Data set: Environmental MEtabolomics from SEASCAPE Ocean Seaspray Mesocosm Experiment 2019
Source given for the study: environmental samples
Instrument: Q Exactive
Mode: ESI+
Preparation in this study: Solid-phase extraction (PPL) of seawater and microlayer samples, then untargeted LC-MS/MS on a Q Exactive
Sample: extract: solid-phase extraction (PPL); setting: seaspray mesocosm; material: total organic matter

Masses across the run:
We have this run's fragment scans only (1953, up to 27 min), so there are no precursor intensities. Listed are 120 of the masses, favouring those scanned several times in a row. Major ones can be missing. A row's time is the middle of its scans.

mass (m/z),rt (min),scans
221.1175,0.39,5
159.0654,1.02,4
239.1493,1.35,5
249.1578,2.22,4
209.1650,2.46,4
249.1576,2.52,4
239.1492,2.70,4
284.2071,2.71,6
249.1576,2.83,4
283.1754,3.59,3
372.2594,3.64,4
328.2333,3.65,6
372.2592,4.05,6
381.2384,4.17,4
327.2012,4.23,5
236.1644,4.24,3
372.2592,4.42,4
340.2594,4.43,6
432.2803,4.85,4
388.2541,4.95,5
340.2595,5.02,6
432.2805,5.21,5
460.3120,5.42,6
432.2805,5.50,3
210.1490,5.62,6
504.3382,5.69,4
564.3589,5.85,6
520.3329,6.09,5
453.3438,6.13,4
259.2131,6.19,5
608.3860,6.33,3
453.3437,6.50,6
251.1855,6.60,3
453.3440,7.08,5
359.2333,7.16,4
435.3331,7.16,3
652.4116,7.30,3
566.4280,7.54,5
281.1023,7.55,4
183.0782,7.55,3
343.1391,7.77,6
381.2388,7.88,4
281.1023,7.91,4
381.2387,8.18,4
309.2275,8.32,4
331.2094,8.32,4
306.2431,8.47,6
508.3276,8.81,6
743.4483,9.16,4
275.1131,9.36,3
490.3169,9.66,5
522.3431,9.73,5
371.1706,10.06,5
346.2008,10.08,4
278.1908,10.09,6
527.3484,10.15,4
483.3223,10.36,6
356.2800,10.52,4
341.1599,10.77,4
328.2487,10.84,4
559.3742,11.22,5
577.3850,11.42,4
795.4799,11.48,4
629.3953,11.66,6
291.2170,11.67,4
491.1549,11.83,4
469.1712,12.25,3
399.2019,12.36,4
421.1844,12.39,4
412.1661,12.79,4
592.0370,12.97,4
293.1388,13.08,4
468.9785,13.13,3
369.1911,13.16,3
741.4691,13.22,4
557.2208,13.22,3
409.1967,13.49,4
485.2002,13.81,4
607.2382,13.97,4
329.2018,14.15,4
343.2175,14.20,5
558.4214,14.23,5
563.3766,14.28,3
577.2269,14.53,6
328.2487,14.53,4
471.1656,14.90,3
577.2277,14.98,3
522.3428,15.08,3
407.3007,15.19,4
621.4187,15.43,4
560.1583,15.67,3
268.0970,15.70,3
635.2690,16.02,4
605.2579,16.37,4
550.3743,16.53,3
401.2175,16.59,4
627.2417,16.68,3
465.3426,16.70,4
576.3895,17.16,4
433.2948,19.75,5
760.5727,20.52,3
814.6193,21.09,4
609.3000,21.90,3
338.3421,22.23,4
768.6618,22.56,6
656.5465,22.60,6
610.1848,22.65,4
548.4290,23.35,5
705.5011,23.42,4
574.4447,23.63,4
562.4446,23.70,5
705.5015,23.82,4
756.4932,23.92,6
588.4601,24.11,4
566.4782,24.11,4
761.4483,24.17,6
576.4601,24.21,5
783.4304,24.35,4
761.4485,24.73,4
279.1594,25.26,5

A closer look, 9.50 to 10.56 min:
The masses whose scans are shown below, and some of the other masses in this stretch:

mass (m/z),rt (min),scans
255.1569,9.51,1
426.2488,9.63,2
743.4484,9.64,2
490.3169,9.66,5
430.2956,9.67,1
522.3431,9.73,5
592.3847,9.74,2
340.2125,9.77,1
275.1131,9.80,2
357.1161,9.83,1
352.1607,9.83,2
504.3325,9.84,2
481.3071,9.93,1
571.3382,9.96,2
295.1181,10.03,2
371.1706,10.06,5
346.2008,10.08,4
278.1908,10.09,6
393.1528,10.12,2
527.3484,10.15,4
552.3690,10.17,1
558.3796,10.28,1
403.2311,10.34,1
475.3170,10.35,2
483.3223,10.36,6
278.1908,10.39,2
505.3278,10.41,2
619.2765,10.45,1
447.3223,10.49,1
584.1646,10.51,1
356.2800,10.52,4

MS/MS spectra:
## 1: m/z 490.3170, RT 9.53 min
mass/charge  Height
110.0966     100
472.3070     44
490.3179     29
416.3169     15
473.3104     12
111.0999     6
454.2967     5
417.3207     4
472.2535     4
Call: Ion formula C28H44NO6+; adduct and structure open. (p = 1.00).
Assigned peaks: 110.0966 C7H12N+; 416.3169 C26H42NO3+; 454.2967 C28H40NO4+; 472.3070 C28H42NO5+; 490.3179 C28H44NO6+ precursor

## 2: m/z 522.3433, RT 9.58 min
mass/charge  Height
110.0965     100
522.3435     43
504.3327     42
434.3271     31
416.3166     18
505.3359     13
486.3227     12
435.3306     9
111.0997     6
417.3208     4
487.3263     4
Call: Best ion formula, uncertain: C29H48NO7+. (p = 0.70).
Assigned peaks: 110.0965 C7H12N+; 416.3166 C26H42NO3+; 434.3271 C26H44NO4+; 486.3227 C29H44NO5+; 504.3327 C29H46NO6+; 522.3435 C29H48NO7+ precursor

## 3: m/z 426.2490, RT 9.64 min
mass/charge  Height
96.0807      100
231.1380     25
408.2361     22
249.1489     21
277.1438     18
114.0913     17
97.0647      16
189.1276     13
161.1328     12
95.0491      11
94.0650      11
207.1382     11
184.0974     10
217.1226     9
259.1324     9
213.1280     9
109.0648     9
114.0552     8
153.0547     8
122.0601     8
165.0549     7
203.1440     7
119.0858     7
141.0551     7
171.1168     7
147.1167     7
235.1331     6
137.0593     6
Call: Ion formula C22H36NO7+; adduct and structure open. (p = 0.93).
Assigned peaks: 94.0650 C6H8N+; 95.0491 C6H7O+; 96.0807 C6H10N+; 97.0647 C6H9O+; 109.0648 C7H9O+; 114.0552 C5H8NO2+; 114.0913 C6H12NO+; 119.0858 C9H11+; 122.0601 C7H8NO+; 137.0593 C8H9O2+; 141.0551 C7H9O3+; 147.1167 C11H15+; 153.0547 C8H9O3+; 161.1328 C12H17+; 165.0549 C9H9O3+; 171.1168 C13H15+; 184.0974 C9H14NO3+; 189.1276 C13H17O+; 203.1440 C14H19O+; 207.1382 C13H19O2+; 213.1280 C15H17O+; 217.1226 C14H17O2+; 231.1380 C15H19O2+; 235.1331 C14H19O3+; 249.1489 C15H21O3+; 277.1438 C16H21O4+

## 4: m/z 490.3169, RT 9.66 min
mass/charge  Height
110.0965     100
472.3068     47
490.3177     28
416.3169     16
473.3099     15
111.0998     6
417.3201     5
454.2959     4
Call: Best ion formula, uncertain: C28H44NO6+. (p = 0.62).
Assigned peaks: 110.0965 C7H12N+; 416.3169 C26H42NO3+; 454.2959 C28H40NO4+; 472.3068 C28H42NO5+; 490.3177 C28H44NO6+ precursor

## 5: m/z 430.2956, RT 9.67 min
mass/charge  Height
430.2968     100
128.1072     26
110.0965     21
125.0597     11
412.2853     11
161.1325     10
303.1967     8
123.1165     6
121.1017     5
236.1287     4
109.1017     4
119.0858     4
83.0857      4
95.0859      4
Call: Ion formula C26H40NO4+; adduct and structure open. (p = 0.98).
Assigned peaks: 83.0857 C6H11+; 95.0859 C7H11+; 109.1017 C8H13+; 110.0965 C7H12N+; 119.0858 C9H11+; 121.1017 C9H13+; 123.1165 C9H15+; 125.0597 C7H9O2+; 128.1072 C7H14NO+; 161.1325 C12H17+; 236.1287 C13H18NO3+; 303.1967 C19H27O3+; 412.2853 C26H38NO3+; 430.2968 C26H40NO4+ precursor

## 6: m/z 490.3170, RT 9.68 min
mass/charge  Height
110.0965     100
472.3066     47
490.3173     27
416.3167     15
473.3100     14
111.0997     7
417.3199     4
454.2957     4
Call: Best ion formula, uncertain: C28H44NO6+. (p = 0.62).
Assigned peaks: 110.0965 C7H12N+; 416.3167 C26H42NO3+; 454.2957 C28H40NO4+; 472.3066 C28H42NO5+; 490.3173 C28H44NO6+ precursor

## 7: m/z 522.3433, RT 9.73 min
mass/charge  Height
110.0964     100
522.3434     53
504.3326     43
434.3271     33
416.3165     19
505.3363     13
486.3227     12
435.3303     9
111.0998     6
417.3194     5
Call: Best ion formula, uncertain: C29H48NO7+. (p = 0.70).
Assigned peaks: 110.0964 C7H12N+; 416.3165 C26H42NO3+; 434.3271 C26H44NO4+; 486.3227 C29H44NO5+; 504.3326 C29H46NO6+; 522.3434 C29H48NO7+ precursor

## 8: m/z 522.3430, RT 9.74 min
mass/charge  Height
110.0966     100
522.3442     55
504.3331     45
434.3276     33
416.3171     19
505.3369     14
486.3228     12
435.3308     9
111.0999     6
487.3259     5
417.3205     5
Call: Best ion formula, uncertain: C29H48NO7+. (p = 0.70).
Assigned peaks: 110.0966 C7H12N+; 416.3171 C26H42NO3+; 434.3276 C26H44NO4+; 486.3228 C29H44NO5+; 504.3331 C29H46NO6+; 522.3442 C29H48NO7+ precursor

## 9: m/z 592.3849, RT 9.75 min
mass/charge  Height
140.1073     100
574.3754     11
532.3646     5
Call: Ion formula C33H54NO8+; adduct and structure open. (p = 0.91).
Assigned peaks: 140.1073 C8H14NO+; 532.3646 C31H50NO6+; 574.3754 C33H52NO7+

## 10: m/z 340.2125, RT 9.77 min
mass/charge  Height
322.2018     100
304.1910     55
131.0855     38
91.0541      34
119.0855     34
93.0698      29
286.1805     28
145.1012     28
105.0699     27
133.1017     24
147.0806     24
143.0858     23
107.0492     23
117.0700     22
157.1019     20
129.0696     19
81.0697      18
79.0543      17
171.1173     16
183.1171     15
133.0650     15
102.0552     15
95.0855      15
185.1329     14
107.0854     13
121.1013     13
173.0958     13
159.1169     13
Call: Ion formula C18H30NO5+; adduct and structure open. (p = 1.00).
Assigned peaks: 79.0543 C6H7+; 81.0697 C6H9+; 91.0541 C7H7+; 93.0698 C7H9+; 95.0855 C7H11+; 102.0552 C4H8NO2+; 105.0699 C8H9+; 107.0492 C7H7O+; 107.0854 C8H11+; 117.0700 C9H9+; 119.0855 C9H11+; 121.1013 C9H13+; 129.0696 C10H9+; 131.0855 C10H11+; 133.0650 C9H9O+; 133.1017 C10H13+; 143.0858 C11H11+; 145.1012 C11H13+; 147.0806 C10H11O+; 157.1019 C12H13+; 159.1169 C12H15+; 171.1173 C13H15+; 173.0958 C12H13O+; 183.1171 C14H15+; 185.1329 C14H17+; 286.1805 C18H24NO2+; 304.1910 C18H26NO3+; 322.2018 C18H28NO4+

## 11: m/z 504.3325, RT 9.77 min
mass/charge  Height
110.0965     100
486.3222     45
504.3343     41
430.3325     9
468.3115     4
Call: Ion formula C29H46NO6+; adduct and structure open. (p = 0.99).
Assigned peaks: 110.0965 C7H12N+; 430.3325 C27H44NO3+; 468.3115 C29H42NO4+; 486.3222 C29H44NO5+; 504.3343 C29H46NO6+ precursor

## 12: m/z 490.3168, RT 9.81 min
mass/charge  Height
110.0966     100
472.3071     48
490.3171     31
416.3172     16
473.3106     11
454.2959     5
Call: Ion formula C28H44NO6+; adduct and structure open. (p = 1.00).
Assigned peaks: 110.0966 C7H12N+; 416.3172 C26H42NO3+; 454.2959 C28H40NO4+; 472.3071 C28H42NO5+; 490.3171 C28H44NO6+ precursor

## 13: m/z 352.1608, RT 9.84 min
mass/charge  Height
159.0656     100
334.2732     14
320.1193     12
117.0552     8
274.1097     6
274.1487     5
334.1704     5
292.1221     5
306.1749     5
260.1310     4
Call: Likely formula C14H22O9 ([M+NH4]+, ion C14H26NO9+). (p = 0.97).
Chance of each structure for C14H22O9 [M+NH4]+: [2-acetyloxy-3-(2,3-diacetyloxypropoxy)propyl] acetate, CC(=O)OCC(COCC(COC(C)=O)OC(C)=O)OC(C)=O, p=18%; CC(=O)OCC(COC(C)=O)OC(COC(C)=O)COC(C)=O, p=10%; CC(=O)OCC(COC(C)=O)OCC(COC(C)=O)OC(C)=O, p=3%; none of these, p=69%
Assigned peaks: 117.0552 C5H9O3+; 159.0656 C7H11O4+

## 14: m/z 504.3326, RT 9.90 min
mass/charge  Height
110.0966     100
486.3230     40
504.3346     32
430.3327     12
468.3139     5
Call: Ion formula C29H46NO6+; adduct and structure open. (p = 0.99).
Assigned peaks: 110.0966 C7H12N+; 430.3327 C27H44NO3+; 486.3230 C29H44NO5+; 504.3346 C29H46NO6+ precursor

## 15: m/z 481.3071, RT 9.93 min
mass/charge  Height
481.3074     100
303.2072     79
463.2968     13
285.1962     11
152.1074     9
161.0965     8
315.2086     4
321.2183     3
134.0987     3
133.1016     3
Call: Best ion formula, uncertain: C29H41N2O4+. (p = 0.80).
Chance of each structure for C29H40N2O4 [M+H]+: CCC1C(C)CC2C1C=CC1C3CC=CC(=O)NCCCC4NC(=O)C(=C4O)C(=O)CCC3CC12 (in silico), p=13%; none of these, p=87%
Assigned peaks: 133.1016 C10H13+; 152.1074 C9H14NO+; 161.0965 C11H13O+; 285.1962 C18H25N2O+; 303.2072 C18H27N2O2+; 321.2183 C18H29N2O3+; 463.2968 C29H39N2O3+; 481.3074 C29H41N2O4+ precursor

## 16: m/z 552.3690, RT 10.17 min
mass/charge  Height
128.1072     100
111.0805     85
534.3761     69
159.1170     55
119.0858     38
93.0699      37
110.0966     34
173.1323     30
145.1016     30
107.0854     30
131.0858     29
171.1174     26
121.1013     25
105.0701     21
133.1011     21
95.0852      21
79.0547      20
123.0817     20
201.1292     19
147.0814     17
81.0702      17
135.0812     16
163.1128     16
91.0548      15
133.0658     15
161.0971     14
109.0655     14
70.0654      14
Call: Ion formula C34H50NO5+; adduct and structure open. (p = 0.94).
Assigned peaks: 70.0654 C4H8N+; 79.0547 C6H7+; 81.0702 C6H9+; 91.0548 C7H7+; 93.0699 C7H9+; 95.0852 C7H11+; 105.0701 C8H9+; 107.0854 C8H11+; 109.0655 C7H9O+; 110.0966 C7H12N+; 111.0805 C7H11O+; 119.0858 C9H11+; 121.1013 C9H13+; 128.1072 C7H14NO+; 131.0858 C10H11+; 133.0658 C9H9O+; 133.1011 C10H13+; 135.0812 C9H11O+; 145.1016 C11H13+; 147.0814 C10H11O+; 159.1170 C12H15+; 161.0971 C11H13O+; 163.1128 C11H15O+; 171.1174 C13H15+; 173.1323 C13H17+

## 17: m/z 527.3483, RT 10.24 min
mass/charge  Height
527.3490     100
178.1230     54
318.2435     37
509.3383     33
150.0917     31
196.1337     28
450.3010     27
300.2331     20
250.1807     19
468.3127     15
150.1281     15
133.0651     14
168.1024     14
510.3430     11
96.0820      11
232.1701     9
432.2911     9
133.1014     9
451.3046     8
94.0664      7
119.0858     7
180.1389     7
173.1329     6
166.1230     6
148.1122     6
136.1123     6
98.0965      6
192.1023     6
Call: Ion formula C31H47N2O5+; adduct and structure open. (p = 0.98).
Assigned peaks: 98.0965 C6H12N+; 119.0858 C9H11+; 133.0651 C9H9O+; 133.1014 C10H13+; 136.1123 C9H14N+; 148.1122 C10H14N+; 150.0917 C9H12NO+; 150.1281 C10H16N+; 166.1230 C10H16NO+; 168.1024 C9H14NO2+; 173.1329 C13H17+; 178.1230 C11H16NO+; 180.1389 C11H18NO+; 192.1023 C11H14NO2+; 196.1337 C11H18NO2+; 232.1701 C15H22NO+; 250.1807 C15H24NO2+; 300.2331 C20H30NO+; 318.2435 C20H32NO2+; 432.2911 C29H38NO2+; 450.3010 C29H40NO3+; 468.3127 C29H42NO4+; 509.3383 C31H45N2O4+; 527.3490 C31H47N2O5+ precursor

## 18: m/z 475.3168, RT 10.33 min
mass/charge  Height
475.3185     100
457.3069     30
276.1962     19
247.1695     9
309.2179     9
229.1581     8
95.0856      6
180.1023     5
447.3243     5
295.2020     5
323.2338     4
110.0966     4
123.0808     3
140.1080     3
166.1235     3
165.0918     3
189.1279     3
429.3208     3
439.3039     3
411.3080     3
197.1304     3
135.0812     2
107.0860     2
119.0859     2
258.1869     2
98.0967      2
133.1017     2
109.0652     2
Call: Ion formula C27H43N2O5+; adduct and structure open. (p = 0.96).
Assigned peaks: 95.0856 C7H11+; 98.0967 C6H12N+; 107.0860 C8H11+; 109.0652 C7H9O+; 110.0966 C7H12N+; 119.0859 C9H11+; 123.0808 C8H11O+; 133.1017 C10H13+; 135.0812 C9H11O+; 140.1080 C8H14NO+; 165.0918 C10H13O2+; 166.1235 C10H16NO+; 180.1023 C10H14NO2+; 189.1279 C13H17O+; 229.1581 C16H21O+; 247.1695 C16H23O2+; 276.1962 C17H26NO2+; 295.2020 C16H27N2O3+; 309.2179 C17H29N2O3+; 323.2338 C18H31N2O3+; 457.3069 C27H41N2O4+; 475.3185 C27H43N2O5+ precursor

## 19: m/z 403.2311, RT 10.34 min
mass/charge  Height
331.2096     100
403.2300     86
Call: Likely formula C18H36O8 ([M+Na]+, ion C18H36NaO8+). (p = 0.97). Likely class: Carboxylic acids and derivatives.
Chance of each structure for C18H36O8 [M+Na]+: CCC(C)COCCOCCOCCOCCOCCOCCC(=O)O, p=27%; CCCCCOCCOCCOCCOCCOCCOCCC(=O)O, p=22%; CC(O)COC(C)COC(C)COC(C)COC(C)COCCC(=O)O, p=5%; none of these, p=46%
Assigned peaks: 331.2096 C15H32NaO6+; 403.2300 C18H36NaO8+ precursor

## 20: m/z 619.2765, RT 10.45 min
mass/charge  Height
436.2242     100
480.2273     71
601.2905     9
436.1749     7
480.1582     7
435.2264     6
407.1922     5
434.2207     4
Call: Likely formula C33H38N4O8 ([M+H]+, ion C33H39N4O8+). (p = 0.85). Likely class: Tetrapyrroles and derivatives. A better scan would help confirm this.
Assigned peaks: 407.1922 C19H27N4O6+; 435.2264 C26H31N2O4+; 436.1749 C25H26NO6+; 436.2242 C25H30N3O4+; 480.2273 C30H30N3O3+

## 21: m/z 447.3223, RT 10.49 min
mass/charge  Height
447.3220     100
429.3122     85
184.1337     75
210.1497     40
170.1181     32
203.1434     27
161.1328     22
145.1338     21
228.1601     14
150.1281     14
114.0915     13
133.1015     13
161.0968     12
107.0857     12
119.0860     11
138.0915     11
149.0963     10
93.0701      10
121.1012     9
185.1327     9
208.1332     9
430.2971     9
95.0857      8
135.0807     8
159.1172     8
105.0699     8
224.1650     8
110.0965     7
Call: Ion formula C26H43N2O4+; adduct and structure open. (p = 1.00).
Assigned peaks: 93.0701 C7H9+; 95.0857 C7H11+; 105.0699 C8H9+; 107.0857 C8H11+; 110.0965 C7H12N+; 114.0915 C6H12NO+; 119.0860 C9H11+; 121.1012 C9H13+; 133.1015 C10H13+; 135.0807 C9H11O+; 138.0915 C8H12NO+; 145.1338 C7H17N2O+; 149.0963 C10H13O+; 150.1281 C10H16N+; 159.1172 C12H15+; 161.0968 C11H13O+; 161.1328 C12H17+; 170.1181 C9H16NO2+; 184.1337 C10H18NO2+; 185.1327 C14H17+; 203.1434 C14H19O+; 208.1332 C12H18NO2+; 210.1497 C12H20NO2+; 224.1650 C13H22NO2+; 228.1601 C12H22NO3+; 429.3122 C26H41N2O3+; 447.3220 C26H43N2O4+ precursor

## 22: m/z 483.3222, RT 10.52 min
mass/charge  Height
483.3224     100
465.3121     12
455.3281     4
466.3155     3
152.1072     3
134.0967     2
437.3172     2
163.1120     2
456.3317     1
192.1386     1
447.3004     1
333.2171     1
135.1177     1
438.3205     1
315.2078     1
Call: Ion formula C29H43N2O4+; adduct and structure open. (p = 0.99).
Assigned peaks: 134.0967 C9H12N+; 135.1177 C10H15+; 152.1072 C9H14NO+; 163.1120 C11H15O+; 192.1386 C12H18NO+; 315.2078 C19H27N2O2+; 333.2171 C19H29N2O3+; 437.3172 C28H41N2O2+; 447.3004 C29H39N2O2+; 455.3281 C28H43N2O3+; 465.3121 C29H41N2O3+; 483.3224 C29H43N2O4+ precursor

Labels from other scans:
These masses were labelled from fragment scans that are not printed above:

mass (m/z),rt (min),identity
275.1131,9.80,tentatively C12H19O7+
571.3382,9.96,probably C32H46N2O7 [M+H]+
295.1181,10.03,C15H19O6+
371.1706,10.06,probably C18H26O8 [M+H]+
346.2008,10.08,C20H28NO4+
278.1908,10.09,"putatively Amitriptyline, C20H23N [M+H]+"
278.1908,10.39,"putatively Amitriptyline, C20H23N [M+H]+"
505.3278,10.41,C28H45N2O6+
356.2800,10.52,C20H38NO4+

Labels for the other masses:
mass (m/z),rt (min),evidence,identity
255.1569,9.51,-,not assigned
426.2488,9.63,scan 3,C22H36NO7+
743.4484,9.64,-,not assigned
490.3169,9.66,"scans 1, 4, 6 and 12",C28H44NO6+
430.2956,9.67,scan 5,C26H40NO4+
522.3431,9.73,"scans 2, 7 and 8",tentatively C29H48NO7+
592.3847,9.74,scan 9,C33H54NO8+
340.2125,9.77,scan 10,C18H30NO5+
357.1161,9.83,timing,probably [M+Na]+ of the molecule that gives 352.1607 (C14H22O9)
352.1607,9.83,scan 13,probably C14H22O9 [M+NH4]+
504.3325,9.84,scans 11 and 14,C29H46NO6+
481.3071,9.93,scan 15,tentatively C29H41N2O4+
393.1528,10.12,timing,probably [M+Na]+ of the molecule that gives 371.1706 (C18H26O8)
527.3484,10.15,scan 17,C31H47N2O5+
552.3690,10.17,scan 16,C34H50NO5+
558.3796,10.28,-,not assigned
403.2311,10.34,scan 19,probably C18H36O8 [M+Na]+
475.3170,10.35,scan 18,C27H43N2O5+
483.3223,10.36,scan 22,C29H43N2O4+
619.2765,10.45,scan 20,probably C33H38N4O8 [M+H]+
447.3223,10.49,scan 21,C26H43N2O4+
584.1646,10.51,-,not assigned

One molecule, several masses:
- At 9.83 min, 2 masses probably come from one molecule, C14H22O9: 352.1607 [M+NH4]+ and 357.1161 [M+Na]+.
- At 10.06 min, 2 masses probably come from one molecule, C18H26O8: 371.1706 [M+H]+ and 393.1528 [M+Na]+.